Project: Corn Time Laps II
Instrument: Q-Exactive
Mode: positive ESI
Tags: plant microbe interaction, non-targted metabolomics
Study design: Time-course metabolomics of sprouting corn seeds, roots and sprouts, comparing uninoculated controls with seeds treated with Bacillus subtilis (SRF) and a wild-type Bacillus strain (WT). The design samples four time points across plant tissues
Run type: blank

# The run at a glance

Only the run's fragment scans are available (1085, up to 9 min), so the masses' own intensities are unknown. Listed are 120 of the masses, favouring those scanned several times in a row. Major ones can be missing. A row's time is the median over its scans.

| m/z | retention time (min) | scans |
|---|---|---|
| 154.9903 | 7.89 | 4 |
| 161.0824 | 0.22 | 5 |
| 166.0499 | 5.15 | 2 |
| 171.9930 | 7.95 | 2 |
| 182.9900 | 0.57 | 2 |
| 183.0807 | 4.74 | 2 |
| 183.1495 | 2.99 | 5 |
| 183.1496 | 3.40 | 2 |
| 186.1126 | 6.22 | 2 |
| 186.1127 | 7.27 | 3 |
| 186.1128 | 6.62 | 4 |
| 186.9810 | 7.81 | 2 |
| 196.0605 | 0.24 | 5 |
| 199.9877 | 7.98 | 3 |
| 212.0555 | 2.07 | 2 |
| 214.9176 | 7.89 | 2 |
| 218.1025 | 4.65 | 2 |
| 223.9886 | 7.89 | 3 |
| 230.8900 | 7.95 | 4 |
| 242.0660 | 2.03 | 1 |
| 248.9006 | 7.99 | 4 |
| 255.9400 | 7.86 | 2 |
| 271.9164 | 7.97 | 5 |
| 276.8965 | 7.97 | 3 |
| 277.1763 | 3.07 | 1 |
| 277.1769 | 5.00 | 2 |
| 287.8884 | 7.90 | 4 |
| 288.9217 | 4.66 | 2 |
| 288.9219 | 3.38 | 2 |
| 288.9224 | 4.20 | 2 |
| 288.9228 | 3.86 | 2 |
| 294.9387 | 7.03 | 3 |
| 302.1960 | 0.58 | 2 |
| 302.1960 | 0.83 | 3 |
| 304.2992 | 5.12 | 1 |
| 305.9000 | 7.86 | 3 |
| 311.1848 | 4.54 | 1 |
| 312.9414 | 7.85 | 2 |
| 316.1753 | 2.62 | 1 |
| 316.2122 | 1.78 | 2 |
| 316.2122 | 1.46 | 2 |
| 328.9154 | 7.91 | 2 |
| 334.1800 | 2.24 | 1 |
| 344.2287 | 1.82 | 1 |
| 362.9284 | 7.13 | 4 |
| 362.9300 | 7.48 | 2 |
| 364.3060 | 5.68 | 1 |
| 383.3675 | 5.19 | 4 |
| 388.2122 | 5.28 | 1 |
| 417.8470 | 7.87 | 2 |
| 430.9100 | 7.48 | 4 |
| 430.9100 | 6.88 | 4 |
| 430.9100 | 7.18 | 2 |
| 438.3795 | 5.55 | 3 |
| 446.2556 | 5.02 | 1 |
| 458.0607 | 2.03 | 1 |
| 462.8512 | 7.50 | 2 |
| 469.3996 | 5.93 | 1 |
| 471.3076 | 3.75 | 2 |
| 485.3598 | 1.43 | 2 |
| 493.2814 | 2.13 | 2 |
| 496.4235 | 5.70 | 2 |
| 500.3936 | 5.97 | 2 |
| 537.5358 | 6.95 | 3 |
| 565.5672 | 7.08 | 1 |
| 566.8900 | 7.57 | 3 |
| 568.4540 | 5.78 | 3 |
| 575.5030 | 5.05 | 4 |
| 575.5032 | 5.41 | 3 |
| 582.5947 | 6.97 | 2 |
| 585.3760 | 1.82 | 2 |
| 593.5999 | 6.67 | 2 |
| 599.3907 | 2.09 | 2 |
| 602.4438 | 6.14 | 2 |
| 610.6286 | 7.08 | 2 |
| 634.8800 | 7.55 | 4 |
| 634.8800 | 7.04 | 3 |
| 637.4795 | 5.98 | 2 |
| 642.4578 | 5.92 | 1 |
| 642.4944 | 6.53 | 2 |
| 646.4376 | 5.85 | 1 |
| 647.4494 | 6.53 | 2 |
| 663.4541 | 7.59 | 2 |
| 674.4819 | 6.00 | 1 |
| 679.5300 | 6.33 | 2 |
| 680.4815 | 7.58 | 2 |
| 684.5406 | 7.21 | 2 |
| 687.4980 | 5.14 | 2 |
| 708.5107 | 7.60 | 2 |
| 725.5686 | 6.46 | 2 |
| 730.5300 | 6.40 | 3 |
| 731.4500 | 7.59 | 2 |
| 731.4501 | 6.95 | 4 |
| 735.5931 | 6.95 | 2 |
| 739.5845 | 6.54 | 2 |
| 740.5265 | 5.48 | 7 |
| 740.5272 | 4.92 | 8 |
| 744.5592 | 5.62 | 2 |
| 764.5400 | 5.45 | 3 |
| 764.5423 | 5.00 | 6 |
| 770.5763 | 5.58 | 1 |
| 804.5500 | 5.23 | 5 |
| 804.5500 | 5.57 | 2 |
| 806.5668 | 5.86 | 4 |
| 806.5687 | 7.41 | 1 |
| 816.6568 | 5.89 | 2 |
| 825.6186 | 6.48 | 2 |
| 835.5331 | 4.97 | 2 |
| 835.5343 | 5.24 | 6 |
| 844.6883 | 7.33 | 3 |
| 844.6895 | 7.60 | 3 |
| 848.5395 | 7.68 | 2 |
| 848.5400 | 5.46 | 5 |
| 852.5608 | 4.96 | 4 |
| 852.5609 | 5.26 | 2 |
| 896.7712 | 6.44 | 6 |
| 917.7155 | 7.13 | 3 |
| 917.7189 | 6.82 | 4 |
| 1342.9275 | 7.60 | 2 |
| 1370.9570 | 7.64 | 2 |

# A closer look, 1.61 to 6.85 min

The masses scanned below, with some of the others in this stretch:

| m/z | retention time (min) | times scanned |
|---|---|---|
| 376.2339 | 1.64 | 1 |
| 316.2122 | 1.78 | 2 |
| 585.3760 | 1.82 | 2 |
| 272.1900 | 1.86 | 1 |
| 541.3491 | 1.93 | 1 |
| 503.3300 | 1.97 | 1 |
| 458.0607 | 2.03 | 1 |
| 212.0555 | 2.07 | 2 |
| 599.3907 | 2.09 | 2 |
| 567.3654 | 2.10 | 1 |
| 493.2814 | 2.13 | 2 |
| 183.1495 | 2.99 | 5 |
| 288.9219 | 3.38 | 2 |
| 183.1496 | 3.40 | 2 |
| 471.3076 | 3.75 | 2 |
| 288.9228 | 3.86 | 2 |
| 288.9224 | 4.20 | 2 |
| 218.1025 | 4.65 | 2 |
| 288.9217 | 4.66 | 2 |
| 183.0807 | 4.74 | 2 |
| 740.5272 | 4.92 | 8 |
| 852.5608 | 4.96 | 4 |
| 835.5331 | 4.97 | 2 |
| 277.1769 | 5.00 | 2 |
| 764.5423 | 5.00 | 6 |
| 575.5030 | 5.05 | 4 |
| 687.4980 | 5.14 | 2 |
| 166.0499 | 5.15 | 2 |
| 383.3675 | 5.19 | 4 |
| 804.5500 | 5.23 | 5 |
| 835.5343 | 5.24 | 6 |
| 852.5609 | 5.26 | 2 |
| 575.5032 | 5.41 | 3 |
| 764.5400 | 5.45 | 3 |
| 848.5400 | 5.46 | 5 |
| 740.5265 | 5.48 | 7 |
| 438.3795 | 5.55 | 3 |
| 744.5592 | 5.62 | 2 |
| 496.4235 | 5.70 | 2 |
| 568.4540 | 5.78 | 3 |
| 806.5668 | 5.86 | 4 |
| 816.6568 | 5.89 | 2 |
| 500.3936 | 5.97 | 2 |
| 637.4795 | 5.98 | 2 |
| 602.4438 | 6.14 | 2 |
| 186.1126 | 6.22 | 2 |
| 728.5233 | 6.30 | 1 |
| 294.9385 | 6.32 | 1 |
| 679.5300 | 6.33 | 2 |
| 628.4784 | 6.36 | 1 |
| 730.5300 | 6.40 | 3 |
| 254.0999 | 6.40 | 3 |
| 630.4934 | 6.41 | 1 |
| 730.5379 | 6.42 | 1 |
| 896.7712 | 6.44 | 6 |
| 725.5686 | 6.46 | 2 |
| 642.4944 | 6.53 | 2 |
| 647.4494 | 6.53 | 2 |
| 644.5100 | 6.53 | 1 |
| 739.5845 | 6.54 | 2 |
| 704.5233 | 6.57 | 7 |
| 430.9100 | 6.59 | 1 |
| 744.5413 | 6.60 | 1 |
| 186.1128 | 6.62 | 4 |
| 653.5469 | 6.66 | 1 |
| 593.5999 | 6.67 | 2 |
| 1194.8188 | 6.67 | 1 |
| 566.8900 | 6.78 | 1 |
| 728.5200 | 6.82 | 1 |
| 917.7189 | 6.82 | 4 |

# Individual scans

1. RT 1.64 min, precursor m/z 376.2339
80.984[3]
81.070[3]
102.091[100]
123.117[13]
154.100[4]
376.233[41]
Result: Best ion formula, uncertain: C18H34NO7+. (p = 0.58).
Peak assignments:
- 102.091: C5H12NO+
- 123.117: C9H15+
- 376.233: C18H34NO7+ precursor

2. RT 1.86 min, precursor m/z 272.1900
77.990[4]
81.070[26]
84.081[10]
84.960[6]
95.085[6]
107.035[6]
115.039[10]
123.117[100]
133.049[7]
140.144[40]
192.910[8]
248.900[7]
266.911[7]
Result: Low-mass fragments fit 140.144 C9H18N+, 123.117 C9H15+, 95.085 C7H11+, 84.081 C5H10N+, 81.070 C6H9+.

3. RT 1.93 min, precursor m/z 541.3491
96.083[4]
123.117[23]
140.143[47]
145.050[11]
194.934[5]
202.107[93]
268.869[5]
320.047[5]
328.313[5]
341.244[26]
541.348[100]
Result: Best ion formula, uncertain: C28H49N2O8+. (p = 0.51).
Peak assignments:
- 123.117: C9H15+
- 140.143: C9H18N+
- 145.050: C6H9O4+
- 202.107: C9H16NO4+
- 341.244: C18H33N2O4+
- 541.348: C28H49N2O8+ precursor

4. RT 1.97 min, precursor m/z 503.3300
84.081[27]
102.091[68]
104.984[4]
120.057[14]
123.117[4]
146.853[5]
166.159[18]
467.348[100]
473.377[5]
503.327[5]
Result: Low-mass fragments fit 166.159 C11H20N+, 84.081 C5H10N+. Possible markers: 84.081 (lysine or pipecolate immonium).

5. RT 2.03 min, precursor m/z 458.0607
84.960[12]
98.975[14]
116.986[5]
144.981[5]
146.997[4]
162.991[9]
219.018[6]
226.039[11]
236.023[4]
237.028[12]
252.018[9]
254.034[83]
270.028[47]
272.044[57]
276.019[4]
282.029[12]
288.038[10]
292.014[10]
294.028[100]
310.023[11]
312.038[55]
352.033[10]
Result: Precursor loses C6H8O6 to 282.029. Tentative formulas, best first: C12H21NNaO14S+ 0.10.

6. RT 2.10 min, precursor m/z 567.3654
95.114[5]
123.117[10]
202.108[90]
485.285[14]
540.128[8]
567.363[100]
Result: C30H51N2O8+; most likely C30H50N2O8 as [M+H]+. No structure assigned. A better scan would help confirm this. (p = 0.82).
Peak assignments:
- 123.117: C9H15+
- 202.108: C9H16NO4+
- 485.285: C24H41N2O8+ (C6H10 lost)
- 567.363: C30H51N2O8+ precursor

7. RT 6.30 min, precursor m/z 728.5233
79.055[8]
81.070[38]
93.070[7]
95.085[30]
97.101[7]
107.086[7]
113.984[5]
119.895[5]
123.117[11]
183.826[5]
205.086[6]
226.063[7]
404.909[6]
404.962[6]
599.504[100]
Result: Tentatively CCCCCC=CCC=CCCCCCCCC(=O)OCC(COP(=O)(O)OC)OC(=O)CCCCCCCC=CCC=CCCCCC or a related isomer (C40H71O8P, [M+NH4]+). (p = 0.70).
Peak assignments:
- 79.055: C6H7+
- 81.070: C6H9+
- 93.070: C7H9+
- 95.085: C7H11+
- 97.101: C7H13+
- 107.086: C8H11+
- 123.117: C9H15+
- 205.086: C12H13O3+
- 226.063: C10H13NO3P+
- 599.504: C39H67O4+

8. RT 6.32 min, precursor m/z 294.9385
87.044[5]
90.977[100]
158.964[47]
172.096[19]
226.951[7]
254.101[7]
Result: Likely salt cluster ion. (p = 0.80)

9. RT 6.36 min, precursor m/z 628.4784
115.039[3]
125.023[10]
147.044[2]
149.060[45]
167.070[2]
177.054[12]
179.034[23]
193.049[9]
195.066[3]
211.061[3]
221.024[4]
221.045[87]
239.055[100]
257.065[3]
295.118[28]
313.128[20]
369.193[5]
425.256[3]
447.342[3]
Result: Best ion formula, uncertain: C35H66NO8+. (p = 0.64).
Peak assignments:
- 125.023: C6H5O3+
- 149.060: C9H9O2+
- 177.054: C10H9O3+
- 179.034: C9H7O4+
- 193.049: C10H9O4+
- 221.045: C11H9O5+
- 239.055: C11H11O6+
- 295.118: C15H19O6+
- 313.128: C15H21O7+

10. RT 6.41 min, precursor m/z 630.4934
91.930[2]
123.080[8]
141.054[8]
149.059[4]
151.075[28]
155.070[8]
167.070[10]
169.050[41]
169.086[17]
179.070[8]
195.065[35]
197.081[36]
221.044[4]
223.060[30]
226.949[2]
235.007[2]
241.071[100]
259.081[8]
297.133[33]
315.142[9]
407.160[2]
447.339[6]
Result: C35H68NO8+; most likely C35H64O8 as [M+NH4]+. No structure assigned. (p = 0.82).
Peak assignments:
- 123.080: C8H11O+
- 141.054: C7H9O3+
- 151.075: C9H11O2+
- 155.070: C8H11O3+
- 167.070: C9H11O3+
- 169.050: C8H9O4+
- 169.086: C9H13O3+
- 179.070: C10H11O3+
- 195.065: C10H11O4+
- 197.081: C10H13O4+
- 223.060: C11H11O5+
- 241.071: C11H13O6+
- 259.081: C11H15O7+
- 297.133: C15H21O6+
- 315.142: C15H23O7+

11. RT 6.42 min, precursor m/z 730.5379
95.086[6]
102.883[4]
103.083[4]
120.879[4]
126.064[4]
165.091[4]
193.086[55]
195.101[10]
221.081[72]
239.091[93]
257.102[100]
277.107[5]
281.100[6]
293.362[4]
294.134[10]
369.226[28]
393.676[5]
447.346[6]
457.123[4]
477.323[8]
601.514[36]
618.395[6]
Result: Best ion formula, uncertain: C40H77NO8P+. (p = 0.86). Class: Glycerophospholipids. A better scan would help confirm this.
Peak assignments:
- 95.086: C7H11+
- 165.091: C10H13O2+
- 193.086: C11H13O3+
- 195.101: C11H15O3+
- 221.081: C12H13O4+
- 239.091: C12H15O5+
- 294.134: C15H20NO5+
- 447.346: C28H47O4+

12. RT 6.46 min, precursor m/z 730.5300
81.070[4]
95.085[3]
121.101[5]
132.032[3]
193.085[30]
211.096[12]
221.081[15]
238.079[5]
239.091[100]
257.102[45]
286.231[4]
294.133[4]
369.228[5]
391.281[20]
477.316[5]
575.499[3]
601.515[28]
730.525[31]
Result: A weak lead: PA 37:4, C40H71O8P, [M+NH4]+. What was isolated is the M+2 isotope of that ion. (p = 0.50)

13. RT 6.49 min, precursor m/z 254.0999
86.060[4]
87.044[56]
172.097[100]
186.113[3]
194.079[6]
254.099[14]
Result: Tentatively 2-[acetyl(2-acetyloxyethyl)amino]ethyl acetate, CC(=O)OCCN(CCOC(C)=O)C(C)=O (C10H17NO5, [M+Na]+). (p = 0.65). Class: Carboxylic acids and derivatives.
Peak assignments:
- 87.044: C4H7O2+
- 172.097: C8H14NO3+ (C2H3NaO2 lost)
- 194.079: C8H13NNaO3+ (C2H4O2 lost)
- 254.099: C10H17NNaO5+ precursor
Structure candidates for C10H17NO5 [M+Na]+, most likely first:
- 2-[acetyl(2-acetyloxyethyl)amino]ethyl acetate, CC(=O)OCCN(CCOC(C)=O)C(C)=O, p=65%
- something else, p=35%

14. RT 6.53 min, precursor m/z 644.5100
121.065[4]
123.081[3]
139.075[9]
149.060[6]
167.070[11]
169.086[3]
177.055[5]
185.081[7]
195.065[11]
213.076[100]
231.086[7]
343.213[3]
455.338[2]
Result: C36H70NO8+; most likely C36H66O8 as [M+NH4]+. No structure assigned. (p = 0.78).
Peak assignments:
- 121.065: C8H9O+
- 139.075: C8H11O2+
- 149.060: C9H9O2+
- 167.070: C9H11O3+
- 177.055: C10H9O3+
- 185.081: C9H13O4+
- 195.065: C10H11O4+
- 213.076: C10H13O5+
- 231.086: C10H15O6+

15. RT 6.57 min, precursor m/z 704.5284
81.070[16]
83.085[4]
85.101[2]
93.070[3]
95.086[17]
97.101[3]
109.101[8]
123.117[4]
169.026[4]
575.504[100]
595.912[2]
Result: Tentatively CCCCCC=CCC=CCCCCCCCC(=O)OC(COC(=O)CCCCCCCCCCCCCCC)COP(=O)(O)OC or a related isomer (C38H71O8P, [M+NH4]+). (p = 0.54). Class: Glycerophospholipids.
Peak assignments:
- 81.070: C6H9+
- 95.086: C7H11+
- 109.101: C8H13+
- 575.504: C37H67O4+

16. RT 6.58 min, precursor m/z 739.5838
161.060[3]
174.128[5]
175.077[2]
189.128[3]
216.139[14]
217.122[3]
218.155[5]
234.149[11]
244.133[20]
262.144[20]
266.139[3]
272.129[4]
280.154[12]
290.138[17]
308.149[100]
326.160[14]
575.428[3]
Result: Low-mass fragments fit 174.128 C12H16N+. Tentative formulas, best first: C42H79N2O8+ 0.16.

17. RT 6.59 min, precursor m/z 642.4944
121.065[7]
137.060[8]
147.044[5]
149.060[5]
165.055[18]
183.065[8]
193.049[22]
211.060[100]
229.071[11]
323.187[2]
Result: Tentatively 4,6-bis(tridecoxycarbonyl)cyclohexane-1,3-dicarboxylic acid, CCCCCCCCCCCCCOC(=O)C1CC(C(=O)OCCCCCCCCCCCCC)C(C(=O)O)CC1C(=O)O or a related isomer (C36H64O8, [M+NH4]+). (p = 0.51). Class: Carboxylic acids and derivatives.
Peak assignments:
- 121.065: C8H9O+
- 137.060: C8H9O2+
- 147.044: C9H7O2+
- 149.060: C9H9O2+
- 165.055: C9H9O3+
- 183.065: C9H11O4+
- 193.049: C10H9O4+
- 211.060: C10H11O5+
- 229.071: C10H13O6+

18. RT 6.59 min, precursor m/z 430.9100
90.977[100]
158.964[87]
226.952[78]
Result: Likely salt cluster ion. (p = 0.80)

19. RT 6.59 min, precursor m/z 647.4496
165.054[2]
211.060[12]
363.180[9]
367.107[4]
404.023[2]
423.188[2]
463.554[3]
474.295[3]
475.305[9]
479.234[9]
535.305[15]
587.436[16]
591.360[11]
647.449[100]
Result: Elutes with scan 17, and the two masses fit one molecule, C36H64O8, as [M+NH4]+ there and [M+Na]+ here. So this ion is probably C36H64NaO8+.

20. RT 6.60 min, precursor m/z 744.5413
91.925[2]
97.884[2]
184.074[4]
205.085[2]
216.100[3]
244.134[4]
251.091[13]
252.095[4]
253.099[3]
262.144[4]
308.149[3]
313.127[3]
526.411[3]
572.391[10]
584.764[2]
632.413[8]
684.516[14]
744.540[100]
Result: Best ion formula, uncertain: C44H74NO8+.
Peak assignments:
- 205.085: C12H13O3+
- 244.134: C15H18NO2+
- 251.091: C13H15O5+
- 262.144: C15H20NO3+
- 308.149: C16H22NO5+
- 313.127: C15H21O7+
- 526.411: C30H56NO6+
- 572.391: C34H54NO6+
- 632.413: C36H58NO8+
- 684.516: C42H70NO6+ (C2H4O2 lost)
- 744.540: C44H74NO8+ precursor

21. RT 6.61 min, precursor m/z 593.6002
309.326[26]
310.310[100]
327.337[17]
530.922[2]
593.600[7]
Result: [M+H]+ of C38H76N2O2; probably CCCCCCCCCCCCCCCCCC(=O)NCCNC(=O)CCCCCCCCCCCCCCCCC or a near isomer. (p = 0.75). Class: Fatty Acyls.
Peak assignments:
- 309.326: C20H41N2+
- 310.310: C20H40NO+
- 327.337: C20H43N2O+
- 593.600: C38H77N2O2+ precursor

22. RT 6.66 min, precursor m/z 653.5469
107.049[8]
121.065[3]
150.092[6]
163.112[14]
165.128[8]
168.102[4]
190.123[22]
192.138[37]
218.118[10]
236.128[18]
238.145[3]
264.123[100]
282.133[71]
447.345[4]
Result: Low-mass fragments fit 165.128 C11H17O+. Tentative formulas, best first: C38H73N2O6+ 0.22.

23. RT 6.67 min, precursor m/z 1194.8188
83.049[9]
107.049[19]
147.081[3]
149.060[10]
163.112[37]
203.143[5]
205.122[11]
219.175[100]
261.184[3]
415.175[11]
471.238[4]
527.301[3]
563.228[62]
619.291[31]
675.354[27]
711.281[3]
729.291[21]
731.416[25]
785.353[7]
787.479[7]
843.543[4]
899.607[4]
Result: Likely Antioxidant 1010, CC(C)(C)c1cc(CCC(=O)OCC(COC(=O)CCc2cc(C(C)(C)C)c(O)c(C(C)(C)C)c2)(COC(=O)CCc2cc(C(C)(C)C)c(O)c(C(C)(C)C)c2)COC(=O)CCc2cc(C(C)(C)C)c(O)c(C(C)(C)C)c2)cc(C(C)(C)C)c1O (C73H108O12, [M+NH4]+). (p = 0.85).
Peak assignments:
- 83.049: C5H7O+
- 107.049: C7H7O+ hydroxybenzyl
- 149.060: C9H9O2+
- 163.112: C11H15O+
- 203.143: C14H19O+
- 205.122: C13H17O2+
- 219.175: C15H23O+ from *Cc1cc(C(C)(C)C)c(O)c(C(C)(C)C)c1
- 415.175: C23H27O7+
- 675.354: C40H51O9+
- 729.291: C41H45O12+
- 731.416: C44H59O9+
- 785.353: C45H53O12+
- 787.479: C48H67O9+
Structure candidates for C73H108O12 [M+NH4]+, most likely first:
- Antioxidant 1010, CC(C)(C)c1cc(CCC(=O)OCC(COC(=O)CCc2cc(C(C)(C)C)c(O)c(C(C)(C)C)c2)(COC(=O)CCc2cc(C(C)(C)C)c(O)c(C(C)(C)C)c2)COC(=O)CCc2cc(C(C)(C)C)c(O)c(C(C)(C)C)c2)cc(C(C)(C)C)c1O, p=85%
- something else, p=15%

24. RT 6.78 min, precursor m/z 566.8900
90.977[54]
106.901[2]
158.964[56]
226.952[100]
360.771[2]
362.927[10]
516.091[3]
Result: Likely salt cluster ion. (p = 0.80)

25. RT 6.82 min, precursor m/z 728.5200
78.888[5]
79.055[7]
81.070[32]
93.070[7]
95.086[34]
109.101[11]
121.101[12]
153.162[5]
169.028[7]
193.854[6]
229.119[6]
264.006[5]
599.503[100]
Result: [M+NH4]+ of C40H71O8P; probably CCCCCC=CCC=CCCCCCCCC(=O)OCC(COP(=O)(O)OC)OC(=O)CCCCCCCC=CCC=CCCCCC or a near isomer. (p = 0.71).
Peak assignments:
- 79.055: C6H7+
- 81.070: C6H9+
- 93.070: C7H9+
- 95.086: C7H11+
- 109.101: C8H13+
- 121.101: C9H13+
- 229.119: C8H22O5P+
- 599.503: C39H67O4+

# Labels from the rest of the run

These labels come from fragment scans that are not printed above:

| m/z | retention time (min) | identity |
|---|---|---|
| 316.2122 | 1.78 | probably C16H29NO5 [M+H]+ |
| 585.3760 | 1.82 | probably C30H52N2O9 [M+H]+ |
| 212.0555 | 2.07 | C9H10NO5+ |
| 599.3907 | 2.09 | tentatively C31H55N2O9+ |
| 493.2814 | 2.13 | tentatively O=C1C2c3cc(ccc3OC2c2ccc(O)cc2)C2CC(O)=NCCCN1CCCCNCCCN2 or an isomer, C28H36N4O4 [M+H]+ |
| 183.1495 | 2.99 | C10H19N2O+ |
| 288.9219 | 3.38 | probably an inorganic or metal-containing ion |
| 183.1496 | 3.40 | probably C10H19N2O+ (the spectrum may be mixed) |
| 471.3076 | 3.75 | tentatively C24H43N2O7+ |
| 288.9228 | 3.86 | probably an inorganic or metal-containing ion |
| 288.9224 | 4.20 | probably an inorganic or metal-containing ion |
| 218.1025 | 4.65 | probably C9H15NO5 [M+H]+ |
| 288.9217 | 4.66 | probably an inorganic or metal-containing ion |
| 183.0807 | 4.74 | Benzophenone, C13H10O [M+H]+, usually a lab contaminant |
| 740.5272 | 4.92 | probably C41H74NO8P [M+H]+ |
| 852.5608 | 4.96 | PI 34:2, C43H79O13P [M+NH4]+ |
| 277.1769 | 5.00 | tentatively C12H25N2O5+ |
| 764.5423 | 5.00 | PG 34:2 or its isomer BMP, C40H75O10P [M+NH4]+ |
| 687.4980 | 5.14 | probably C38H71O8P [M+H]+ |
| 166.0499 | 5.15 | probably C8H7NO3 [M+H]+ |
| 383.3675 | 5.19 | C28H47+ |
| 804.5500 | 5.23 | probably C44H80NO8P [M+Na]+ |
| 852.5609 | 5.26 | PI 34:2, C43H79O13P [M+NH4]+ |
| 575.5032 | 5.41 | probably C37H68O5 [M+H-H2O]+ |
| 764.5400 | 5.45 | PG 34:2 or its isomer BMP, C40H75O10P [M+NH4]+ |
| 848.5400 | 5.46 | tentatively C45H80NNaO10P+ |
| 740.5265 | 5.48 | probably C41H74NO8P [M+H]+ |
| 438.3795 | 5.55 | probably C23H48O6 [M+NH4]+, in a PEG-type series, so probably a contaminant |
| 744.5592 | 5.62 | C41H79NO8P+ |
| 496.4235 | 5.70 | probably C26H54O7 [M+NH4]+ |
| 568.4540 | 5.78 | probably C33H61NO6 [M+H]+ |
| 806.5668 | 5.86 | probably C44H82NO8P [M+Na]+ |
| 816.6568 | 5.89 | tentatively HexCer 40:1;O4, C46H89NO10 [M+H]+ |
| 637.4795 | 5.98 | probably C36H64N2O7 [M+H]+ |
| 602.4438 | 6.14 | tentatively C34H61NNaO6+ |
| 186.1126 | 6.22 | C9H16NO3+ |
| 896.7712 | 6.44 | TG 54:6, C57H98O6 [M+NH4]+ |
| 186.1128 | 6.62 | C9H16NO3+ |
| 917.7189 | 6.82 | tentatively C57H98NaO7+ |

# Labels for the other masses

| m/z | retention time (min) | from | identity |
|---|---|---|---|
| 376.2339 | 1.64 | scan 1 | tentatively C18H34NO7+ |
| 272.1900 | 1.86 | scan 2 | unassigned |
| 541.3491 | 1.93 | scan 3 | tentatively C28H49N2O8+ |
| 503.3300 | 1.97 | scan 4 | unassigned |
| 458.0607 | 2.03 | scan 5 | unassigned |
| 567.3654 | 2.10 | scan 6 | probably C30H50N2O8 [M+H]+ |
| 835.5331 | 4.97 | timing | probably [M+H]+ of the molecule that gives 852.5608 (PI 34:2) |
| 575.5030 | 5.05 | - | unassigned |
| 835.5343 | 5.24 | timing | probably [M+H]+ of the molecule that gives 852.5609 (PI 34:2) |
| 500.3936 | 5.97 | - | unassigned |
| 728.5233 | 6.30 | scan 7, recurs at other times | tentatively CCCCCC=CCC=CCCCCCCCC(=O)OCC(COP(=O)(O)OC)OC(=O)CCCCCCCC=CCC=CCCCCC or an isomer, C40H71O8P [M+NH4]+ (perhaps background, or a peak's tail) |
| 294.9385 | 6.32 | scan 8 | probably a salt cluster ion |
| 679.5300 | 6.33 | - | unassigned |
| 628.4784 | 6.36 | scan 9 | tentatively C35H66NO8+ |
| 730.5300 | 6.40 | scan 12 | perhaps an isotope peak of C40H75NO8P+ |
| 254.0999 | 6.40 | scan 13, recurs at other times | tentatively 2-[acetyl(2-acetyloxyethyl)amino]ethyl acetate, C10H17NO5 [M+Na]+, usually a lab contaminant (perhaps background, or a peak's tail) |
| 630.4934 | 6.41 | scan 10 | probably C35H64O8 [M+NH4]+ |
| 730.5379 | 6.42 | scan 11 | tentatively C40H77NO8P+ |
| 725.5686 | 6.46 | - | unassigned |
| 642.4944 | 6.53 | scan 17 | tentatively 4,6-bis(tridecoxycarbonyl)cyclohexane-1,3-dicarboxylic acid or an isomer, C36H64O8 [M+NH4]+, usually a lab contaminant |
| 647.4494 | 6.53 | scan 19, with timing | probably [M+Na]+ of the molecule that gives 642.4944 (C36H64O8), usually a lab contaminant |
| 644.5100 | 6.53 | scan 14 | probably C36H66O8 [M+NH4]+ |
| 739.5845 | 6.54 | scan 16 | unassigned |
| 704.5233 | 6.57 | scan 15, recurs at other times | tentatively CCCCCC=CCC=CCCCCCCCC(=O)OC(COC(=O)CCCCCCCCCCCCCCC)COP(=O)(O)OC or an isomer, C38H71O8P [M+NH4]+ (perhaps background, or a peak's tail) |
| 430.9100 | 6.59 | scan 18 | probably a salt cluster ion |
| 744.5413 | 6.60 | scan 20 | tentatively C44H74NO8+ |
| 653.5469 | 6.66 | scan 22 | unassigned |
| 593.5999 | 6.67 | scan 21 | likely CCCCCCCCCCCCCCCCCC(=O)NCCNC(=O)CCCCCCCCCCCCCCCCC or an isomer, C38H76N2O2 [M+H]+, usually a lab contaminant |
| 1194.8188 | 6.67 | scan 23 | likely Antioxidant 1010, C73H108O12 [M+NH4]+, usually a lab contaminant |
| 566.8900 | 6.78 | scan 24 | probably a salt cluster ion |
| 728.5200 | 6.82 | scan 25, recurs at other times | likely CCCCCC=CCC=CCCCCCCCC(=O)OCC(COP(=O)(O)OC)OC(=O)CCCCCCCC=CCC=CCCCCC or an isomer, C40H71O8P [M+NH4]+ (perhaps background, or a peak's tail) |

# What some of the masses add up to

- At 4.96 min, 2 masses probably come from one molecule, PI 34:2 (C43H79O13P): 852.5608 [M+NH4]+ and 835.5331 [M+H]+.
- At 5.26 min, 2 masses probably come from one molecule, PI 34:2 (C43H79O13P): 852.5609 [M+NH4]+ and 835.5343 [M+H]+.
- At 6.53 min, 2 masses probably come from one molecule, tentatively 4,6-bis(tridecoxycarbonyl)cyclohexane-1,3-dicarboxylic acid or an isomer (C36H64O8), usually a lab contaminant: 642.4944 [M+NH4]+ and 647.4494 [M+Na]+.